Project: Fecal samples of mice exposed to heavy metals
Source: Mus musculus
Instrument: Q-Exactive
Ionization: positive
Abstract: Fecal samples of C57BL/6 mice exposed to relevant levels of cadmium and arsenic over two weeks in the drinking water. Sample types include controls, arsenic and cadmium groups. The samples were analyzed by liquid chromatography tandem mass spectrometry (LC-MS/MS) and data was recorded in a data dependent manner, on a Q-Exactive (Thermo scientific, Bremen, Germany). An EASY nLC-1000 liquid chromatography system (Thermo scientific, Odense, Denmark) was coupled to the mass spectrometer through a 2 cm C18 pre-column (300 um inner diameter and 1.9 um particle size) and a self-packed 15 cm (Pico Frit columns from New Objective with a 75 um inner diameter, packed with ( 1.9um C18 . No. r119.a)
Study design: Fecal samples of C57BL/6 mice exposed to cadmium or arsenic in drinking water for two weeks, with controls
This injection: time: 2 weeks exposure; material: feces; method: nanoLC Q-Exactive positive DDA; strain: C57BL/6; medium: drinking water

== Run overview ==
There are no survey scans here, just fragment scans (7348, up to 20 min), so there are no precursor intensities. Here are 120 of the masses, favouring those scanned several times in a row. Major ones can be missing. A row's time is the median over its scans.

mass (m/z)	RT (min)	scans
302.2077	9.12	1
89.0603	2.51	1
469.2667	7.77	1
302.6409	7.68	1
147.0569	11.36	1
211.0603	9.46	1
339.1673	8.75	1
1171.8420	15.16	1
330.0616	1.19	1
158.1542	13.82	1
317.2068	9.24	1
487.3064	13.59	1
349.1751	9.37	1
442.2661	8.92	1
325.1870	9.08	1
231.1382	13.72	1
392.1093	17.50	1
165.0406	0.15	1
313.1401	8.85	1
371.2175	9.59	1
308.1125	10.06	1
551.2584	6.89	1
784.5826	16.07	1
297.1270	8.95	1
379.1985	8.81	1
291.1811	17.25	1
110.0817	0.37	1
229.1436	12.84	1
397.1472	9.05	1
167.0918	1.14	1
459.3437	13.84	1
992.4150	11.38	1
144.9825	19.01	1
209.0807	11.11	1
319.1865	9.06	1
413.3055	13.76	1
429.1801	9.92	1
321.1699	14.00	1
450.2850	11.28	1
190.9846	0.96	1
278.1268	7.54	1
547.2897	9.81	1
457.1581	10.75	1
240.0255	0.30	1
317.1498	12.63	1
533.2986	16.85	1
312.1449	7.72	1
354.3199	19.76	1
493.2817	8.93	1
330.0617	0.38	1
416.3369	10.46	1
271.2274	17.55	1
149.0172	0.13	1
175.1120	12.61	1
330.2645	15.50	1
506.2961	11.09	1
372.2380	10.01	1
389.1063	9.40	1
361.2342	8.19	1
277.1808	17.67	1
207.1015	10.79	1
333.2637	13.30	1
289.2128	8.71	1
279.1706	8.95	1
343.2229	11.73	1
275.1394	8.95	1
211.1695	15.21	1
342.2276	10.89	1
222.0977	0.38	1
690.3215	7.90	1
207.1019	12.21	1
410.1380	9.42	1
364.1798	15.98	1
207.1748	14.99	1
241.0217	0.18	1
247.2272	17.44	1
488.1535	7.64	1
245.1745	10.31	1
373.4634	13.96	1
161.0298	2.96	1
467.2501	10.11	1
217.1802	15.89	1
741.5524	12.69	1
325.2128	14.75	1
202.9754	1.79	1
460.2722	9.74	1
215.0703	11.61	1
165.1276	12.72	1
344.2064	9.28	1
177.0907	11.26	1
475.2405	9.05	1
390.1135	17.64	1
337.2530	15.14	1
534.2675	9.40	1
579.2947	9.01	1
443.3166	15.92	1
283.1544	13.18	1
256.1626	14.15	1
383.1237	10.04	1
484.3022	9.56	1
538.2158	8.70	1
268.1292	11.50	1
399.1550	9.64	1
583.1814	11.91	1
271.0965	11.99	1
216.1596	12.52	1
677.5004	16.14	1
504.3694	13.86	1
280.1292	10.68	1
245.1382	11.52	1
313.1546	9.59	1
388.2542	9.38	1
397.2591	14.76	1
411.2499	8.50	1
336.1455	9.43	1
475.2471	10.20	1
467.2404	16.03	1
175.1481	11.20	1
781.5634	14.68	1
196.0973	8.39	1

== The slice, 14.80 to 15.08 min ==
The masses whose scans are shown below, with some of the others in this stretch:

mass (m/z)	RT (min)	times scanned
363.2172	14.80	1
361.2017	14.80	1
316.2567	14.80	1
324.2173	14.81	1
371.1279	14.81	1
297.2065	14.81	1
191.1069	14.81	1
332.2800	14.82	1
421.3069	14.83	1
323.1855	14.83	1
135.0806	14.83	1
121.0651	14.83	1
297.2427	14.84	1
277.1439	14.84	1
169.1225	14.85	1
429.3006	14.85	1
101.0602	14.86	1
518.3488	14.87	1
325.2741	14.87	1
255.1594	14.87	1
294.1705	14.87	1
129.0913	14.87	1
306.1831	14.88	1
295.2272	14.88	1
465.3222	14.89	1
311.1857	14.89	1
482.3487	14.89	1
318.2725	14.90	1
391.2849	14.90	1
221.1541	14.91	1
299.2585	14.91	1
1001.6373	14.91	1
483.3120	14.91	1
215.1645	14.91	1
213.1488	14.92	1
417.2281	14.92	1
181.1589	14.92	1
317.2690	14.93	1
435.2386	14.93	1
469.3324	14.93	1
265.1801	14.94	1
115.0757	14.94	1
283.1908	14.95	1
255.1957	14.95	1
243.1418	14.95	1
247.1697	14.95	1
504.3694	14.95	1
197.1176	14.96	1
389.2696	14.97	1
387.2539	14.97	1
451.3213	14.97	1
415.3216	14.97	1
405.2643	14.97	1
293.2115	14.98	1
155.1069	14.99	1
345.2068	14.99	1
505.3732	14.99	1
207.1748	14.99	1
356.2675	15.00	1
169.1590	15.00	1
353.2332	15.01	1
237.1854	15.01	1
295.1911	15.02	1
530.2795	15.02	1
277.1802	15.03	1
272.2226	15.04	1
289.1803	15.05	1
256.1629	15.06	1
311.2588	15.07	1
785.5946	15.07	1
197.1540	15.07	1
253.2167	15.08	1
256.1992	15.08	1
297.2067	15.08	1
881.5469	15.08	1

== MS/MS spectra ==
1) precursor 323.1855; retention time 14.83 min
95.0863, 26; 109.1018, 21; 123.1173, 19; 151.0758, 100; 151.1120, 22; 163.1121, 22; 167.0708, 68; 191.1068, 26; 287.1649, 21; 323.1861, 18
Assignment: Composition C18H27O5+; not identified further. Estimated probability 0.98.
Peak formulas, by exact mass:
323.1861: C18H27O5+ precursor
287.1649: C18H23O3+ (loss of 2 H2O)
191.1068: C12H15O2+ (loss of C6H12O3)
167.0708: C9H11O3+ (loss of C9H16O2)
163.1121: C11H15O+ (loss of C7H12O4)
151.1120: C10H15O+ (loss of C8H12O4)
151.0758: C9H11O2+ (loss of C9H16O3)
123.1173: C9H15+
109.1018: C8H13+
95.0863: C7H11+

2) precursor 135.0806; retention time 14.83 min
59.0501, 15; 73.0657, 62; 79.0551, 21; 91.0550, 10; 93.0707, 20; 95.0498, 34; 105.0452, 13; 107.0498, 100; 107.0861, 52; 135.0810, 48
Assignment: Composition C9H11O+; not identified further. Estimated probability 1.00.
Peak formulas, by exact mass:
135.0810: C9H11O+ precursor
107.0861: C8H11+ (loss of CO)
107.0498: C7H7O+ (loss of C2H4)
95.0498: C6H7O+ (loss of C3H4)
93.0707: C7H9+ (loss of C2H2O)
91.0550: C7H7+ (loss of C2H4O)
79.0551: C6H7+ (loss of C3H4O)
59.0501: C3H7O+ (loss of C6H4)

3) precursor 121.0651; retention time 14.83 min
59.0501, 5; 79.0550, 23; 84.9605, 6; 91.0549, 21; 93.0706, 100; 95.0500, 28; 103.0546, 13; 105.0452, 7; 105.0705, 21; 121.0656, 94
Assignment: Composition C8H9O+; not identified further. Estimated probability 1.00.
Peak formulas, by exact mass:
121.0656: C8H9O+ precursor
103.0546: C8H7+ (loss of H2O)
95.0500: C6H7O+ (loss of C2H2)
93.0706: C7H9+ (loss of CO)
91.0549: C7H7+ (loss of CH2O)
79.0550: C6H7+ (loss of C2H2O)

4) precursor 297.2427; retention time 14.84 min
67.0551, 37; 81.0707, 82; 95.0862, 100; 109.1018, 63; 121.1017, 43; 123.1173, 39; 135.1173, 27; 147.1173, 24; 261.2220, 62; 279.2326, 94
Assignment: Composition C18H33O3+; not identified further. Possibly formed in the source. Estimated probability 1.00.
Peak formulas, by exact mass:
279.2326: C18H31O2+ (loss of H2O)
261.2220: C18H29O+ (loss of 2 H2O)
147.1173: C11H15+
135.1173: C10H15+ (loss of C8H18O3)
123.1173: C9H15+ (loss of C9H18O3)
121.1017: C9H13+ (loss of C9H20O3)
109.1018: C8H13+ (loss of C10H20O3)
95.0862: C7H11+
81.0707: C6H9+
67.0551: C5H7+

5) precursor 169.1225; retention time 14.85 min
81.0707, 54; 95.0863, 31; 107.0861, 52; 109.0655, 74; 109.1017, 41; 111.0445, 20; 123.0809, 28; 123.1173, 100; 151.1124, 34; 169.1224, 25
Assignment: Composition C10H17O2+; not identified further. Estimated probability 1.00.
Peak formulas, by exact mass:
169.1224: C10H17O2+ precursor
151.1124: C10H15O+ (loss of H2O)
123.1173: C9H15+ (loss of CH2O2)
123.0809: C8H11O+ (loss of C2H6O)
111.0445: C6H7O2+ (loss of C4H10)
109.1017: C8H13+ (loss of C2H4O2)
109.0655: C7H9O+ (loss of C3H8O)
107.0861: C8H11+ (loss of C2H6O2)
95.0863: C7H11+ (loss of C3H6O2)
81.0707: C6H9+ (loss of C4H8O2)

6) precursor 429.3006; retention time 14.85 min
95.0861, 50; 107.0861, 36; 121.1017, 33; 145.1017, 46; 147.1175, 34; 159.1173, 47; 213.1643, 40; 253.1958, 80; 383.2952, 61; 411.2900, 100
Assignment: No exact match. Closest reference: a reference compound, COC(=O)C(CO)CCCC(C)C1CCC2C3C(O)CC4CC(O)CCC4(C)C3CC(O)C12C ([M+H-2H2O]+ 445.3312), shifted by -16.0313 (-CH4). (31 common, 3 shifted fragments) That gives C27H41O4+. The link is tentative.
Peak formulas, by exact mass:
411.2900: C27H39O3+ (loss of H2O)
253.1958: C19H25+ (loss of C8H16O4)
213.1643: C16H21+
159.1173: C12H15+
147.1175: C11H15+
145.1017: C11H13+
121.1017: C9H13+
107.0861: C8H11+
95.0861: C7H11+

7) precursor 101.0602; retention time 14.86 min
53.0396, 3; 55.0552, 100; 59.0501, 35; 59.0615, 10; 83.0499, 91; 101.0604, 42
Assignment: Likely formula C5H8O2 ([M+H]+, ion C5H9O2+). Estimated probability 0.96. Class: Lactones.
Peak formulas, by exact mass:
101.0604: C5H9O2+ precursor
83.0499: C5H7O+ (loss of H2O)
59.0501: C3H7O+ (loss of C2H2O)
55.0552: C4H7+ (loss of CH2O2)
Structure candidates for C5H8O2 [M+H]+, most likely first:
5-valerolactone, O=C1CCCCO1 0.47
pent-2-enoic acid, CCC=CC(=O)O 0.09
4-ethyloxetan-2-one, CCC1CC(=O)O1 0.05
not listed 0.39

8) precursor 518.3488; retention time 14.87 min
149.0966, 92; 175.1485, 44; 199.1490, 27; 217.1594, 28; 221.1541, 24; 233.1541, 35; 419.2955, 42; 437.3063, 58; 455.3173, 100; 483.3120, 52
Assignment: Likely formula C30H44O6 ([M+NH4]+, ion C30H48NO6+). Estimated probability 0.95.
Peak formulas, by exact mass:
483.3120: C30H43O5+ (loss of H2O + NH3)
455.3173: C29H43O4+ (loss of CH5NO2)
437.3063: C29H41O3+
419.2955: C29H39O2+
233.1541: C15H21O2+
221.1541: C14H21O2+
217.1594: C15H21O+
199.1490: C15H19+
175.1485: C13H19+
149.0966: C10H13O+

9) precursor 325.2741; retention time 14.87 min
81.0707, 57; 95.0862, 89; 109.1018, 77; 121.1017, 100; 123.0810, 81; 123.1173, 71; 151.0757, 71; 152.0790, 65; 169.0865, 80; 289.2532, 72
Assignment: Composition C20H37O3+; not identified further. Estimated probability 1.00.
Peak formulas, by exact mass:
289.2532: C20H33O+ (loss of 2 H2O)
169.0865: C9H13O3+ (loss of C11H24)
151.0757: C9H11O2+
123.1173: C9H15+
123.0810: C8H11O+
121.1017: C9H13+
109.1018: C8H13+
95.0862: C7H11+
81.0707: C6H9+

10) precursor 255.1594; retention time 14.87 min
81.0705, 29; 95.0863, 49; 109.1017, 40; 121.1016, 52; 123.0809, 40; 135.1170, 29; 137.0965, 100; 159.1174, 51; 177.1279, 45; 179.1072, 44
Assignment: Composition C14H23O4+; not identified further. Estimated probability 0.97.
Peak formulas, by exact mass:
179.1072: C11H15O2+ (loss of C3H8O2)
177.1279: C12H17O+ (loss of C2H6O3)
159.1174: C12H15+
137.0965: C9H13O+ (loss of C5H10O3)
135.1170: C10H15+ (loss of C4H8O4)
123.0809: C8H11O+ (loss of C6H12O3)
121.1016: C9H13+ (loss of C5H10O4)
109.1017: C8H13+ (loss of C6H10O4)
95.0863: C7H11+ (loss of C7H12O4)
81.0705: C6H9+ (loss of C8H14O4)

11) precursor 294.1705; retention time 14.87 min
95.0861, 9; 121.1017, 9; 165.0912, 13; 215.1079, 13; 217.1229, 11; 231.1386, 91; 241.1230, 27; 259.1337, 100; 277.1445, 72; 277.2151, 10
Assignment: Likely formula C16H20O4 ([M+NH4]+, ion C16H24NO4+). Estimated probability 0.98.
Peak formulas, by exact mass:
277.1445: C16H21O4+ (loss of NH3)
259.1337: C16H19O3+ (loss of H2O + NH3)
241.1230: C16H17O2+ (loss of 2 H2O + NH3)
231.1386: C15H19O2+ (loss of CH5NO2)
217.1229: C14H17O2+ (loss of C2H7NO2)
215.1079: C14H15O2+
165.0912: C10H13O2+ (loss of C6H11NO2)
121.1017: C9H13+ (loss of C7H11NO4)
95.0861: C7H11+ (loss of C9H13NO4)
Structure candidates for C16H20O4 [M+NH4]+, most likely first:
CC1=C(C)C(=O)C(CCC2(C)CCC(=O)O2)=C(C)C1=O 0.26
not listed 0.74

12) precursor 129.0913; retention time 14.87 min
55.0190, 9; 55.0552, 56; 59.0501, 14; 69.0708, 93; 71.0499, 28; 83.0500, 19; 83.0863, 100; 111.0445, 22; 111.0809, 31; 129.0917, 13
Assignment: Likely formula C7H12O2 ([M+H]+, ion C7H13O2+). Estimated probability 0.91.
Peak formulas, by exact mass:
129.0917: C7H13O2+ precursor
111.0809: C7H11O+ (loss of H2O)
83.0863: C6H11+ (loss of CH2O2)
83.0500: C5H7O+ (loss of C2H6O)
71.0499: C4H7O+ (loss of C3H6O)
69.0708: C5H9+ (loss of C2H4O2)
59.0501: C3H7O+ (loss of C4H6O)
55.0552: C4H7+ (loss of C3H6O2)
55.0190: C3H3O+ (loss of C4H10O)

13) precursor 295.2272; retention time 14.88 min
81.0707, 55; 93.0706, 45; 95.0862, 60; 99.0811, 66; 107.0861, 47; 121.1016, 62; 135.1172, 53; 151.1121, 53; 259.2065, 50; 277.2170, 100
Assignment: Likely formula C18H30O3 ([M+H]+, ion C18H31O3+). Estimated probability 0.98.
Peak formulas, by exact mass:
277.2170: C18H29O2+ (loss of H2O)
259.2065: C18H27O+ (loss of 2 H2O)
151.1121: C10H15O+ (loss of C8H16O2)
135.1172: C10H15+ (loss of C8H16O3)
121.1016: C9H13+ (loss of C9H18O3)
107.0861: C8H11+ (loss of C10H20O3)
99.0811: C6H11O+ (loss of C12H20O2)
95.0862: C7H11+
93.0706: C7H9+
81.0707: C6H9+

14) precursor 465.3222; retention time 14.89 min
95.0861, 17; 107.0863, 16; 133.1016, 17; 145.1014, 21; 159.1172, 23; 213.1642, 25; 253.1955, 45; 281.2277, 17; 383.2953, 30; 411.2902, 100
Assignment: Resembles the [M+H-H2O]+ spectrum of a known compound (CC(CCC(O)CCO)C1CCC2C3C(O)CC4CC(O)CCC4(C)C3CC(O)C12C, m/z 421.3312); the precursor differs by +CO2. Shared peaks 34, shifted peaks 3. Ion formula C27H45O6+. Most simply a carboxyl group added, position undetermined. The link is tentative.
Peak formulas, by exact mass:
411.2902: C27H39O3+ (loss of 3 H2O)
253.1955: C19H25+
213.1642: C16H21+
159.1172: C12H15+
145.1014: C11H13+
133.1016: C10H13+
107.0863: C8H11+
95.0861: C7H11+

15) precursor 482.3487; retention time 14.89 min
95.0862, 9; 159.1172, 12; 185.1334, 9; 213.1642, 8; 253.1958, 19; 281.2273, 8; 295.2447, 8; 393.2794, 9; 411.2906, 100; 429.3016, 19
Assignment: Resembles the [M+NH4]+ spectrum of trihydroxycholestanoic acid (CC(CCCC(C)C1CCC2C3C(O)CC4CC(O)CCC4(C)C3CC(O)C12C)C(=O)O, m/z 468.3684); the precursor differs by +O -H2. (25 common, 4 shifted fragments) Ion C27H48NO6+, neutral C27H44O6. Most simply CH2 oxidized to a carbonyl, position undetermined. The scaffold is a hypothesis.
Peak formulas, by exact mass:
429.3016: C27H41O4+ (loss of 2 H2O + NH3)
411.2906: C27H39O3+
393.2794: C27H37O2+
253.1958: C19H25+
213.1642: C16H21+
185.1334: C14H17+
159.1172: C12H15+
95.0862: C7H11+

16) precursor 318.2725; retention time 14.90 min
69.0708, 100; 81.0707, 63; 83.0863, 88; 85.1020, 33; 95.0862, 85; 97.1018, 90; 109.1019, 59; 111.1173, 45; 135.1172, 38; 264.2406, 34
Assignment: Likely formula C18H36O4 ([M+H]+, ion C18H37O4+). What was isolated is the M+1 isotope of that ion. Estimated probability 0.87.

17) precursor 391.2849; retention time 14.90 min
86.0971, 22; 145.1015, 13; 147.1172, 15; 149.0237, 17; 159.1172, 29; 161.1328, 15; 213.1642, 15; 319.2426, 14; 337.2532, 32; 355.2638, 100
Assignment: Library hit: Muricholic acid; C24H40O5; [M+H-H2O]+; CC(CCC(=O)O)C1CCC2C3C(O)C(O)C4CC(O)CCC4(C)C3CCC12C.
Peak formulas, by exact mass:
355.2638: C24H35O2+ (loss of 2 H2O)
337.2532: C24H33O+ (loss of 3 H2O)
319.2426: C24H31+
213.1642: C16H21+ (loss of C8H18O4)
161.1328: C12H17+
159.1172: C12H15+
147.1172: C11H15+
145.1015: C11H13+

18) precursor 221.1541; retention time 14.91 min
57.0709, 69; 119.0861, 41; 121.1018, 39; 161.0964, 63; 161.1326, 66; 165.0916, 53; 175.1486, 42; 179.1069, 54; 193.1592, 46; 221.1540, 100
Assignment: Composition C14H21O2+; not identified further. Estimated probability 1.00.
Peak formulas, by exact mass:
221.1540: C14H21O2+ precursor
193.1592: C13H21O+ (loss of CO)
179.1069: C11H15O2+ (loss of C3H6)
175.1486: C13H19+ (loss of CH2O2)
165.0916: C10H13O2+ (loss of C4H8)
161.1326: C12H17+ (loss of C2H4O2)
161.0964: C11H13O+ (loss of C3H8O)
121.1018: C9H13+ (loss of C5H8O2)
119.0861: C9H11+ (loss of C5H10O2)
57.0709: C4H9+ (loss of C10H12O2)

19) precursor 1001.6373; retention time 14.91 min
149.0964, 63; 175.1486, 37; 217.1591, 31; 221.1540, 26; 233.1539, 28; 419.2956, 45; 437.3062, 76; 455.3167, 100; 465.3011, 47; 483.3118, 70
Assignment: Comes out with scan 8, and the two masses fit one molecule, C30H44O6, as [M+NH4]+ there and [2M+H]+ here. So this ion is probably C60H89O12+.
Peak formulas, by exact mass:
483.3118: C30H43O5+
465.3011: C30H41O4+
455.3167: C29H43O4+
437.3062: C29H41O3+
419.2956: C29H39O2+
233.1539: C15H21O2+
221.1540: C14H21O2+
217.1591: C15H21O+
175.1486: C13H19+
149.0964: C10H13O+

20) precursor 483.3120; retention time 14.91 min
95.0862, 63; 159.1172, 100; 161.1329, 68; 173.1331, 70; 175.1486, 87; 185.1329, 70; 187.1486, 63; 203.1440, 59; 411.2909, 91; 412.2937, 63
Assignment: Appears at about the same time as scan 8, and the two masses fit one molecule, C30H44O6, as [M+NH4]+ there and [M+H-H2O]+ here. That would make the ion C30H43O5+.
Peak formulas, by exact mass:
411.2909: C27H39O3+ (loss of C3H4O2)
203.1440: C14H19O+
187.1486: C14H19+
185.1329: C14H17+
175.1486: C13H19+
173.1331: C13H17+
161.1329: C12H17+
159.1172: C12H15+
95.0862: C7H11+

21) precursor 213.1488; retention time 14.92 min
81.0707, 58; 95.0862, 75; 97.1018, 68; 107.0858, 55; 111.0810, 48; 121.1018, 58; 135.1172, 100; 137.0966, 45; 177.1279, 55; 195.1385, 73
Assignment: Composition C12H21O3+; not identified further. Estimated probability 1.00.
Peak formulas, by exact mass:
195.1385: C12H19O2+ (loss of H2O)
177.1279: C12H17O+ (loss of 2 H2O)
137.0966: C9H13O+ (loss of C3H8O2)
135.1172: C10H15+ (loss of C2H6O3)
121.1018: C9H13+ (loss of C3H8O3)
111.0810: C7H11O+ (loss of C5H10O2)
107.0858: C8H11+ (loss of C4H10O3)
97.1018: C7H13+ (loss of C5H8O3)
95.0862: C7H11+ (loss of C5H10O3)
81.0707: C6H9+ (loss of C6H12O3)

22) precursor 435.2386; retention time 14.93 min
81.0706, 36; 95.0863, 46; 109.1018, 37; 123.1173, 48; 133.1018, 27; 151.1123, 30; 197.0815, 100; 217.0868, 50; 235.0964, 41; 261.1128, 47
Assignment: Ion formula probably C24H35O7+. Estimated probability 0.59.
Peak formulas, by exact mass:
261.1128: C15H17O4+ (loss of C9H18O3)
235.0964: C13H15O4+
217.0868: C13H13O3+
197.0815: C10H13O4+
151.1123: C10H15O+
133.1018: C10H13+
123.1173: C9H15+
109.1018: C8H13+
95.0863: C7H11+
81.0706: C6H9+

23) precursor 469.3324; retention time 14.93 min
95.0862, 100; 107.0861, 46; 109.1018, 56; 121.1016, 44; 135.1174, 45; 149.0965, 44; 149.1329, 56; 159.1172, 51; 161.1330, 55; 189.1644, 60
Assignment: Composition C30H45O4+; not identified further. Estimated probability 1.00. Class: Prenol lipids.
Peak formulas, by exact mass:
189.1644: C14H21+
161.1330: C12H17+
159.1172: C12H15+
149.1329: C11H17+
149.0965: C10H13O+
135.1174: C10H15+
121.1016: C9H13+
109.1018: C8H13+
107.0861: C8H11+
95.0862: C7H11+

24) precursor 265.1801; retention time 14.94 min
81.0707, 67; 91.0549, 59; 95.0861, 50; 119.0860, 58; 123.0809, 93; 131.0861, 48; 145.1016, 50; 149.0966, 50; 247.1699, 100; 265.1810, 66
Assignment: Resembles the [M+H-2H2O]+ spectrum of FA 18:2;O3 (m/z 293.2111); the precursor differs by -C2H4. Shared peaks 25, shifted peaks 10. That gives C16H25O3+. Treat the relationship as a lead only.
Peak formulas, by exact mass:
265.1810: C16H25O3+ precursor
247.1699: C16H23O2+ (loss of H2O)
149.0966: C10H13O+ (loss of C6H12O2)
145.1016: C11H13+ (loss of C5H12O3)
131.0861: C10H11+ (loss of C6H14O3)
123.0809: C8H11O+ (loss of C8H14O2)
119.0860: C9H11+ (loss of C7H14O3)
95.0861: C7H11+ (loss of C9H14O3)
91.0549: C7H7+ (loss of C9H18O3)
81.0707: C6H9+ (loss of C10H16O3)

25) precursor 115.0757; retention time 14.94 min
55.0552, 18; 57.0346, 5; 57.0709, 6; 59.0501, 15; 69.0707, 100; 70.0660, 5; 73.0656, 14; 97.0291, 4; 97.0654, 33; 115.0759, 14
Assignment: Composition C6H11O2+; not identified further. Estimated probability 1.00.
Peak formulas, by exact mass:
115.0759: C6H11O2+ precursor
97.0654: C6H9O+ (loss of H2O)
73.0656: C4H9O+ (loss of C2H2O)
69.0707: C5H9+ (loss of CH2O2)
59.0501: C3H7O+ (loss of C3H4O)
57.0709: C4H9+ (loss of C2H2O2)
57.0346: C3H5O+ (loss of C3H6O)
55.0552: C4H7+ (loss of C2H4O2)

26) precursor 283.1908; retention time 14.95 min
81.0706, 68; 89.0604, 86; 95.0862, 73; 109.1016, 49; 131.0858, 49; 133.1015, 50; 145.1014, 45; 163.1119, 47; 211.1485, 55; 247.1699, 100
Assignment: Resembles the [M+H-H2O]+ spectrum of FA 18:2;O3 (m/z 311.2217); the precursor differs by -C2H4. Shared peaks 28, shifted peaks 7. That gives C16H27O4+. Treat the relationship as a lead only.
Peak formulas, by exact mass:
247.1699: C16H23O2+ (loss of 2 H2O)
211.1485: C16H19+
163.1119: C11H15O+ (loss of C5H12O3)
145.1014: C11H13+
133.1015: C10H13+ (loss of C6H14O4)
131.0858: C10H11+
109.1016: C8H13+ (loss of C8H14O4)
95.0862: C7H11+ (loss of C9H16O4)
81.0706: C6H9+

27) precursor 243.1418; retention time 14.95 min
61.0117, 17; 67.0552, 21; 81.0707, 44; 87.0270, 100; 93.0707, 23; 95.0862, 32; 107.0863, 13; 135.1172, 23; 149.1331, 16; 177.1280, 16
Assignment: Ranked ion formulas (unconfirmed): C13H23O2S+ 0.85. Assuming C13H23O2S+: assigned product ions: 177.1280 C12H17O+, 149.1331 C11H17+, 135.1172 C10H15+, 107.0863 C8H11+, 95.0862 C7H11+, 93.0707 C7H9+, 87.0270 C4H7S+, 81.0707 C6H9+, 67.0552 C5H7+, 61.0117 C2H5S+.

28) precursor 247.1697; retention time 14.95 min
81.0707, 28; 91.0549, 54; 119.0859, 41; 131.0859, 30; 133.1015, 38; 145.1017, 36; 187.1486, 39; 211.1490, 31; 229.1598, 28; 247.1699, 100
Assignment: Composition C16H23O2+; not identified further. Possibly formed in the source. Estimated probability 1.00.
Peak formulas, by exact mass:
247.1699: C16H23O2+ precursor
229.1598: C16H21O+ (loss of H2O)
211.1490: C16H19+ (loss of 2 H2O)
187.1486: C14H19+ (loss of C2H4O2)
145.1017: C11H13+ (loss of C5H10O2)
133.1015: C10H13+ (loss of C6H10O2)
131.0859: C10H11+ (loss of C6H12O2)
119.0859: C9H11+ (loss of C7H12O2)
91.0549: C7H7+ (loss of C9H16O2)
81.0707: C6H9+ (loss of C10H14O2)

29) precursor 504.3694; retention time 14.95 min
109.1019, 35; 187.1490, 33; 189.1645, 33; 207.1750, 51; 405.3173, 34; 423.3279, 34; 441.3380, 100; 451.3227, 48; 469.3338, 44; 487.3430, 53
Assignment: Composition C30H50NO5+; not identified further. Estimated probability 1.00.
Peak formulas, by exact mass:
487.3430: C30H47O5+ (loss of NH3)
469.3338: C30H45O4+ (loss of H2O + NH3)
451.3227: C30H43O3+ (loss of 2 H2O + NH3)
441.3380: C29H45O3+ (loss of CH5NO2)
423.3279: C29H43O2+
405.3173: C29H41O+
207.1750: C14H23O+
189.1645: C14H21+
187.1490: C14H19+
109.1019: C8H13+

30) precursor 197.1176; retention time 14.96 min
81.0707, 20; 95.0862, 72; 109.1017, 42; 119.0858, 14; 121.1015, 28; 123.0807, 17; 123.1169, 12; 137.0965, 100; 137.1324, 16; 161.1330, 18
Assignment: Composition C11H17O3+; not identified further. Estimated probability 1.00.
Peak formulas, by exact mass:
137.0965: C9H13O+ (loss of C2H4O2)
123.1169: C9H15+ (loss of C2H2O3)
123.0807: C8H11O+ (loss of C3H6O2)
121.1015: C9H13+ (loss of C2H4O3)
119.0858: C9H11+ (loss of C2H6O3)
109.1017: C8H13+ (loss of C3H4O3)
95.0862: C7H11+ (loss of C4H6O3)
81.0707: C6H9+ (loss of C5H8O3)

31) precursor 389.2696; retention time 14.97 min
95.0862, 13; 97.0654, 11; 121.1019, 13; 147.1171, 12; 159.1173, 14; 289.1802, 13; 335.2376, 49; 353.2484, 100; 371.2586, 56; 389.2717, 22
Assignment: Composition C24H37O4+; not identified further. Estimated probability 1.00.
Peak formulas, by exact mass:
389.2717: C24H37O4+ precursor
371.2586: C24H35O3+ (loss of H2O)
353.2484: C24H33O2+ (loss of 2 H2O)
335.2376: C24H31O+ (loss of 3 H2O)
289.1802: C18H25O3+ (loss of C6H12O)
159.1173: C12H15+
147.1171: C11H15+
121.1019: C9H13+
97.0654: C6H9O+
95.0862: C7H11+

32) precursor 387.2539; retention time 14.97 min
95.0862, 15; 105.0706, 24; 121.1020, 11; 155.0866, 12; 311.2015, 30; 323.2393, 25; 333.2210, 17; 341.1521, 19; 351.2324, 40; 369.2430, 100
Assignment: Likely formula C24H34O4 ([M+H]+, ion C24H35O4+). Estimated probability 0.75.
Peak formulas, by exact mass:
369.2430: C24H33O3+ (loss of H2O)
351.2324: C24H31O2+ (loss of 2 H2O)
333.2210: C24H29O+ (loss of 3 H2O)
323.2393: C23H31O+ (loss of CH2O2 + H2O)
311.2015: C21H27O2+ (loss of C3H8O2)
155.0866: C12H11+
121.1020: C9H13+
105.0706: C8H9+
95.0862: C7H11+
Structure candidates for C24H34O4 [M+H]+, most likely first:
3,12-Dioxochol-4-en-24-oic Acid, CC(CCC(=O)O)C1CCC2C3CCC4=CC(=O)CCC4(C)C3CC(=O)C12C 0.43
7,12-Dioxochol-5-en-24-oic Acid, CC(CCC(=O)O)C1CCC2C3C(=O)C=C4CCCCC4(C)C3CC(=O)C12C 0.03
not listed 0.54

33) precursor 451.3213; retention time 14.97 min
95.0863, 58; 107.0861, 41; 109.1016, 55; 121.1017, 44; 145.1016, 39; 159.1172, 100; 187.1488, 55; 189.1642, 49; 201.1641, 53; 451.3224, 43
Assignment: Composition C30H43O3+; not identified further. Estimated probability 1.00.
Peak formulas, by exact mass:
451.3224: C30H43O3+ precursor
201.1641: C15H21+
189.1642: C14H21+
187.1488: C14H19+
159.1172: C12H15+
145.1016: C11H13+
121.1017: C9H13+
109.1016: C8H13+
107.0861: C8H11+
95.0863: C7H11+

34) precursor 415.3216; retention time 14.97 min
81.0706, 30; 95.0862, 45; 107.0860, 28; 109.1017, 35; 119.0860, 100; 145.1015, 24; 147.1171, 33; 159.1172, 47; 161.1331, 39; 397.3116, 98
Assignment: Composition C27H43O3+; not identified further. Estimated probability 1.00.
Peak formulas, by exact mass:
397.3116: C27H41O2+ (loss of H2O)
161.1331: C12H17+
159.1172: C12H15+
147.1171: C11H15+
145.1015: C11H13+
119.0860: C9H11+
109.1017: C8H13+
107.0860: C8H11+
95.0862: C7H11+
81.0706: C6H9+

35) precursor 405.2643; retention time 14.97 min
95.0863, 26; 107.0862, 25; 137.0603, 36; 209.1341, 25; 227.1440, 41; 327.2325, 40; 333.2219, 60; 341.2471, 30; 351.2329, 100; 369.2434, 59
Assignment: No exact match. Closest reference: a known compound, CC(CCC(=O)O)C1CCC2C3C(=O)C(O)C4CC(O)CCC4(C)C3CCC12C ([M+H]+ 407.2792), shifted by -2.0157 (-H2). (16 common, 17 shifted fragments) Ion C24H37O5+, neutral C24H36O5. The scaffold is a hypothesis.
Peak formulas, by exact mass:
369.2434: C24H33O3+ (loss of 2 H2O)
351.2329: C24H31O2+ (loss of 3 H2O)
341.2471: C23H33O2+ (loss of CH2O2 + H2O)
333.2219: C24H29O+
227.1440: C16H19O+ (loss of C8H18O4)
209.1341: C16H17+
107.0862: C8H11+
95.0863: C7H11+

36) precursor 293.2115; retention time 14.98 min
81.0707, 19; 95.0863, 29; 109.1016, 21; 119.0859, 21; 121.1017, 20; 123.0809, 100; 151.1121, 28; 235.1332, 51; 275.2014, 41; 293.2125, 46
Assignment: Composition C18H29O3+; not identified further. Estimated probability 1.00.
Peak formulas, by exact mass:
293.2125: C18H29O3+ precursor
275.2014: C18H27O2+ (loss of H2O)
235.1332: C14H19O3+ (loss of C4H10)
151.1121: C10H15O+ (loss of C8H14O2)
123.0809: C8H11O+ (loss of C10H18O2)
121.1017: C9H13+ (loss of C9H16O3)
119.0859: C9H11+ (loss of C9H18O3)
109.1016: C8H13+ (loss of C10H16O3)
95.0863: C7H11+ (loss of C11H18O3)
81.0707: C6H9+

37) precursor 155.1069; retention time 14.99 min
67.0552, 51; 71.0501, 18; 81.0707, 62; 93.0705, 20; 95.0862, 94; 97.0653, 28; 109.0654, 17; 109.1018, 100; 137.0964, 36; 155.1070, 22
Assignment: Composition C9H15O2+; not identified further. Estimated probability 1.00.
Peak formulas, by exact mass:
155.1070: C9H15O2+ precursor
137.0964: C9H13O+ (loss of H2O)
109.1018: C8H13+ (loss of CH2O2)
109.0654: C7H9O+ (loss of C2H6O)
97.0653: C6H9O+ (loss of C3H6O)
95.0862: C7H11+ (loss of C2H4O2)
93.0705: C7H9+ (loss of C2H6O2)
81.0707: C6H9+ (loss of C3H6O2)
71.0501: C4H7O+ (loss of C5H8O)
67.0552: C5H7+ (loss of C4H8O2)

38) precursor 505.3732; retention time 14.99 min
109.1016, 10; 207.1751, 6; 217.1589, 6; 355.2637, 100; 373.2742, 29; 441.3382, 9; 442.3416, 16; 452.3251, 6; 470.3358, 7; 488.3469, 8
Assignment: Small ions: 109.1016 C8H13+.

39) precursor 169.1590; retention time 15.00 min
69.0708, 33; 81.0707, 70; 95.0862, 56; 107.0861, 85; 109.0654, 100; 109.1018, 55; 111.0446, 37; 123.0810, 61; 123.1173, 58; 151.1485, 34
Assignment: Likely formula C11H20O ([M+H]+, ion C11H21O+). Estimated probability 0.89.
Peak formulas, by exact mass:
151.1485: C11H19+ (loss of H2O)
123.1173: C9H15+ (loss of C2H6O)
109.1018: C8H13+ (loss of C3H8O)
107.0861: C8H11+
95.0862: C7H11+ (loss of C4H10O)
81.0707: C6H9+ (loss of C5H12O)
69.0708: C5H9+ (loss of C6H12O)

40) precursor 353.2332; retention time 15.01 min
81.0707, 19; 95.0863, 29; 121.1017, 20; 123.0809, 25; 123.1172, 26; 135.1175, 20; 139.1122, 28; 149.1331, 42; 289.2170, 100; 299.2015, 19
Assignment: Likely formula C20H32O5 ([M+H]+, ion C20H33O5+). Estimated probability 0.91.
Peak formulas, by exact mass:
299.2015: C20H27O2+ (loss of 3 H2O)
289.2170: C19H29O2+ (loss of CH2O2 + H2O)
149.1331: C11H17+
139.1122: C9H15O+
135.1175: C10H15+
123.1172: C9H15+
123.0809: C8H11O+
121.1017: C9H13+
95.0863: C7H11+
81.0707: C6H9+

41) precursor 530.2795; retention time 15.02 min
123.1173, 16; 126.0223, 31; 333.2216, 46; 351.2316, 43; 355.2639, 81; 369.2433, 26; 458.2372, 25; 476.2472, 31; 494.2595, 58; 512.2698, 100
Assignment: Likely formula C26H43NO8S ([M+H]+, ion C26H44NO8S+). Estimated probability 0.94.
Peak formulas, by exact mass:
512.2698: C26H42NO7S+ (loss of H2O)
494.2595: C26H40NO6S+ (loss of 2 H2O)
476.2472: C26H38NO5S+ (loss of 3 H2O)
458.2372: C26H36NO4S+
369.2433: C24H33O3+
355.2639: C24H35O2+
351.2316: C24H31O2+
333.2216: C24H29O+
126.0223: C2H8NO3S+
123.1173: C9H15+
Structure candidates for C26H43NO8S [M+H]+, most likely first:
CC(C=CC(=O)NCCS(=O)(=O)O)C1CCC2C3C(O)C(O)C4CC(O)CCC4(C)C3CC(O)C12C 0.10
not listed 0.90

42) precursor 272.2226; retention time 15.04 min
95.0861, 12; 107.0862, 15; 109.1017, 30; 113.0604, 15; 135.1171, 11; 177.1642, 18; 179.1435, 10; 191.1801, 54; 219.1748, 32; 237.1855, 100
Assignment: Likely formula C15H26O3 ([M+NH4]+, ion C15H30NO3+). Estimated probability 0.97.
Peak formulas, by exact mass:
237.1855: C15H25O2+ (loss of H2O + NH3)
219.1748: C15H23O+ (loss of 2 H2O + NH3)
191.1801: C14H23+
179.1435: C12H19O+
177.1642: C13H21+
135.1171: C10H15+
113.0604: C6H9O2+ (loss of C9H21NO)
109.1017: C8H13+ (loss of C7H17NO3)
107.0862: C8H11+
95.0861: C7H11+ (loss of C8H19NO3)

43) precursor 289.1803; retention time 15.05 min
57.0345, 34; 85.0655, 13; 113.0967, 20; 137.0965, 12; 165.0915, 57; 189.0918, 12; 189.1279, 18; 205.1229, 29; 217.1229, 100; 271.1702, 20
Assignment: Composition C18H25O3+; not identified further. Estimated probability 0.99.
Peak formulas, by exact mass:
271.1702: C18H23O2+ (loss of H2O)
217.1229: C14H17O2+ (loss of C4H8O)
205.1229: C13H17O2+ (loss of C5H8O)
189.1279: C13H17O+ (loss of C5H8O2)
189.0918: C12H13O2+ (loss of C6H12O)
165.0915: C10H13O2+ (loss of C8H12O)
137.0965: C9H13O+ (loss of C9H12O2)
113.0967: C7H13O+ (loss of C11H12O2)
85.0655: C5H9O+
57.0345: C3H5O+

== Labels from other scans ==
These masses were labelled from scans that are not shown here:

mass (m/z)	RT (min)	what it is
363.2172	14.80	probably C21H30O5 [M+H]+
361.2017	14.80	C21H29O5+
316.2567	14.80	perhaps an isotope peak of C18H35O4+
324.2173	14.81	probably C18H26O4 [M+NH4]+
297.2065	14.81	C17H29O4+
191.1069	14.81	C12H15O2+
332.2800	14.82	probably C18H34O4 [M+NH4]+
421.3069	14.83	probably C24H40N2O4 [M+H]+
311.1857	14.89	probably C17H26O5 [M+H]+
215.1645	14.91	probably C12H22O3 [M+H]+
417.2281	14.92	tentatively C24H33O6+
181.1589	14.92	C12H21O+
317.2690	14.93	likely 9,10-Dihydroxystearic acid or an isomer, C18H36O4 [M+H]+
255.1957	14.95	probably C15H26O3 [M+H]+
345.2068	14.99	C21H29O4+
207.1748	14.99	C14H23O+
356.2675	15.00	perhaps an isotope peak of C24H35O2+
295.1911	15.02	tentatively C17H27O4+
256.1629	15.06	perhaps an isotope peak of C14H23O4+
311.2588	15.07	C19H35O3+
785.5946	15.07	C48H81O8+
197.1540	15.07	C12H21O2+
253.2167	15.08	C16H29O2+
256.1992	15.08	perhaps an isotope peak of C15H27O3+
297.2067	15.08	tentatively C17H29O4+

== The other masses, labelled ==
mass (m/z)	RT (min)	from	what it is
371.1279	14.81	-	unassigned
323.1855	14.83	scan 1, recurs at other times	C18H27O5+ (perhaps background, or a peak's tail)
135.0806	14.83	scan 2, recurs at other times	C9H11O+ (perhaps background, or a peak's tail)
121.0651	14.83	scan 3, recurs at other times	C8H9O+ (perhaps background, or a peak's tail)
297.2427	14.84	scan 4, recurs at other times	C18H33O3+ (perhaps background, or a peak's tail)
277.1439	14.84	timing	probably [M+H]+ of the molecule that gives 294.1705 (C16H20O4)
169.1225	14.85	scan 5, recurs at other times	C10H17O2+ (perhaps background, or a peak's tail)
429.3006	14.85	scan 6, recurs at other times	C27H41O4+ (perhaps background, or a peak's tail)
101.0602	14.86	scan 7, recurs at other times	probably C5H8O2 [M+H]+ (perhaps background, or a peak's tail)
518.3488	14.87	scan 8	probably C30H44O6 [M+NH4]+
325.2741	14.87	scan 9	C20H37O3+
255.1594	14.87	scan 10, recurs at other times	C14H23O4+ (perhaps background, or a peak's tail)
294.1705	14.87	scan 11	probably C16H20O4 [M+NH4]+
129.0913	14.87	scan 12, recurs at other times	probably C7H12O2 [M+H]+ (perhaps background, or a peak's tail)
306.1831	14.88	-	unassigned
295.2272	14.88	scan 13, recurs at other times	probably C18H30O3 [M+H]+ (perhaps background, or a peak's tail)
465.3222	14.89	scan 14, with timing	probably [M+H]+ of the molecule that gives 482.3487 (C27H44O6)
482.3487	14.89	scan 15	probably C27H44O6 [M+NH4]+
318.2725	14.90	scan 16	perhaps an isotope peak of C18H37O4+
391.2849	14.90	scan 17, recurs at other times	putatively Muricholic acid, C24H40O5 [M+H-H2O]+ (perhaps background, or a peak's tail)
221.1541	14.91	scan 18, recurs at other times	C14H21O2+ (perhaps background, or a peak's tail)
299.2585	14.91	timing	probably [M+H-H2O]+ of the molecule that gives 317.2690 (likely 9,10-Dihydroxystearic acid or an isomer)
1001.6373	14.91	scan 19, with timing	probably [2M+H]+ of the molecule that gives 518.3488 (C30H44O6)
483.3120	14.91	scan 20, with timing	probably [M+H-H2O]+ of the molecule that gives 518.3488 (C30H44O6)
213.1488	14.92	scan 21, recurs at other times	C12H21O3+ (perhaps background, or a peak's tail)
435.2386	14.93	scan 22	tentatively C24H35O7+
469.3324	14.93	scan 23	C30H45O4+
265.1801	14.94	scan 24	C16H25O3+
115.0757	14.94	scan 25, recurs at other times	C6H11O2+ (perhaps background, or a peak's tail)
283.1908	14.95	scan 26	C16H27O4+
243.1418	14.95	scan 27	unassigned
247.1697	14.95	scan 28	C16H23O2+
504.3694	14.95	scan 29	C30H50NO5+
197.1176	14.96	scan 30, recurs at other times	C11H17O3+ (perhaps background, or a peak's tail)
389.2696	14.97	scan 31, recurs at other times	C24H37O4+ (perhaps background, or a peak's tail)
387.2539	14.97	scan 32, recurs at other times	probably C24H34O4 [M+H]+ (perhaps background, or a peak's tail)
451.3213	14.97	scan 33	C30H43O3+
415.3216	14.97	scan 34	C27H43O3+
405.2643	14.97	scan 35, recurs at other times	probably C24H36O5 [M+H]+ (perhaps background, or a peak's tail)
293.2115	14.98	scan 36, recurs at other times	C18H29O3+ (perhaps background, or a peak's tail)
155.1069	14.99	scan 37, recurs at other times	C9H15O2+ (perhaps background, or a peak's tail)
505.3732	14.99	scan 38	unassigned
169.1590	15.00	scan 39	probably C11H20O [M+H]+
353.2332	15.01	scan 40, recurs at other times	probably C20H32O5 [M+H]+ (perhaps background, or a peak's tail)
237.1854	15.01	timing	probably [M+H-H2O]+ of the molecule that gives 272.2226 (C15H26O3)
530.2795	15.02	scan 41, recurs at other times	probably C26H43NO8S [M+H]+ (perhaps background, or a peak's tail)
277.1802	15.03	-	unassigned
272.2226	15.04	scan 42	probably C15H26O3 [M+NH4]+
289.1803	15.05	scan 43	C18H25O3+
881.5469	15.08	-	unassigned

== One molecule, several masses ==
- At 14.87 min, 3 masses probably come from one molecule, C30H44O6: 518.3488 [M+NH4]+, 483.3120 [M+H-H2O]+ and 1001.6373 [2M+H]+.
- At 14.87 min, 2 masses probably come from one molecule, C16H20O4: 294.1705 [M+NH4]+ and 277.1439 [M+H]+.
- At 14.89 min, 2 masses probably come from one molecule, C27H44O6: 482.3487 [M+NH4]+ and 465.3222 [M+H]+.
- At 14.93 min, 2 masses probably come from one molecule, likely 9,10-Dihydroxystearic acid or an isomer (C18H36O4): 317.2690 [M+H]+ and 299.2585 [M+H-H2O]+.
- At 15.04 min, 2 masses probably come from one molecule, C15H26O3: 272.2226 [M+NH4]+ and 237.1854 [M+H-H2O]+.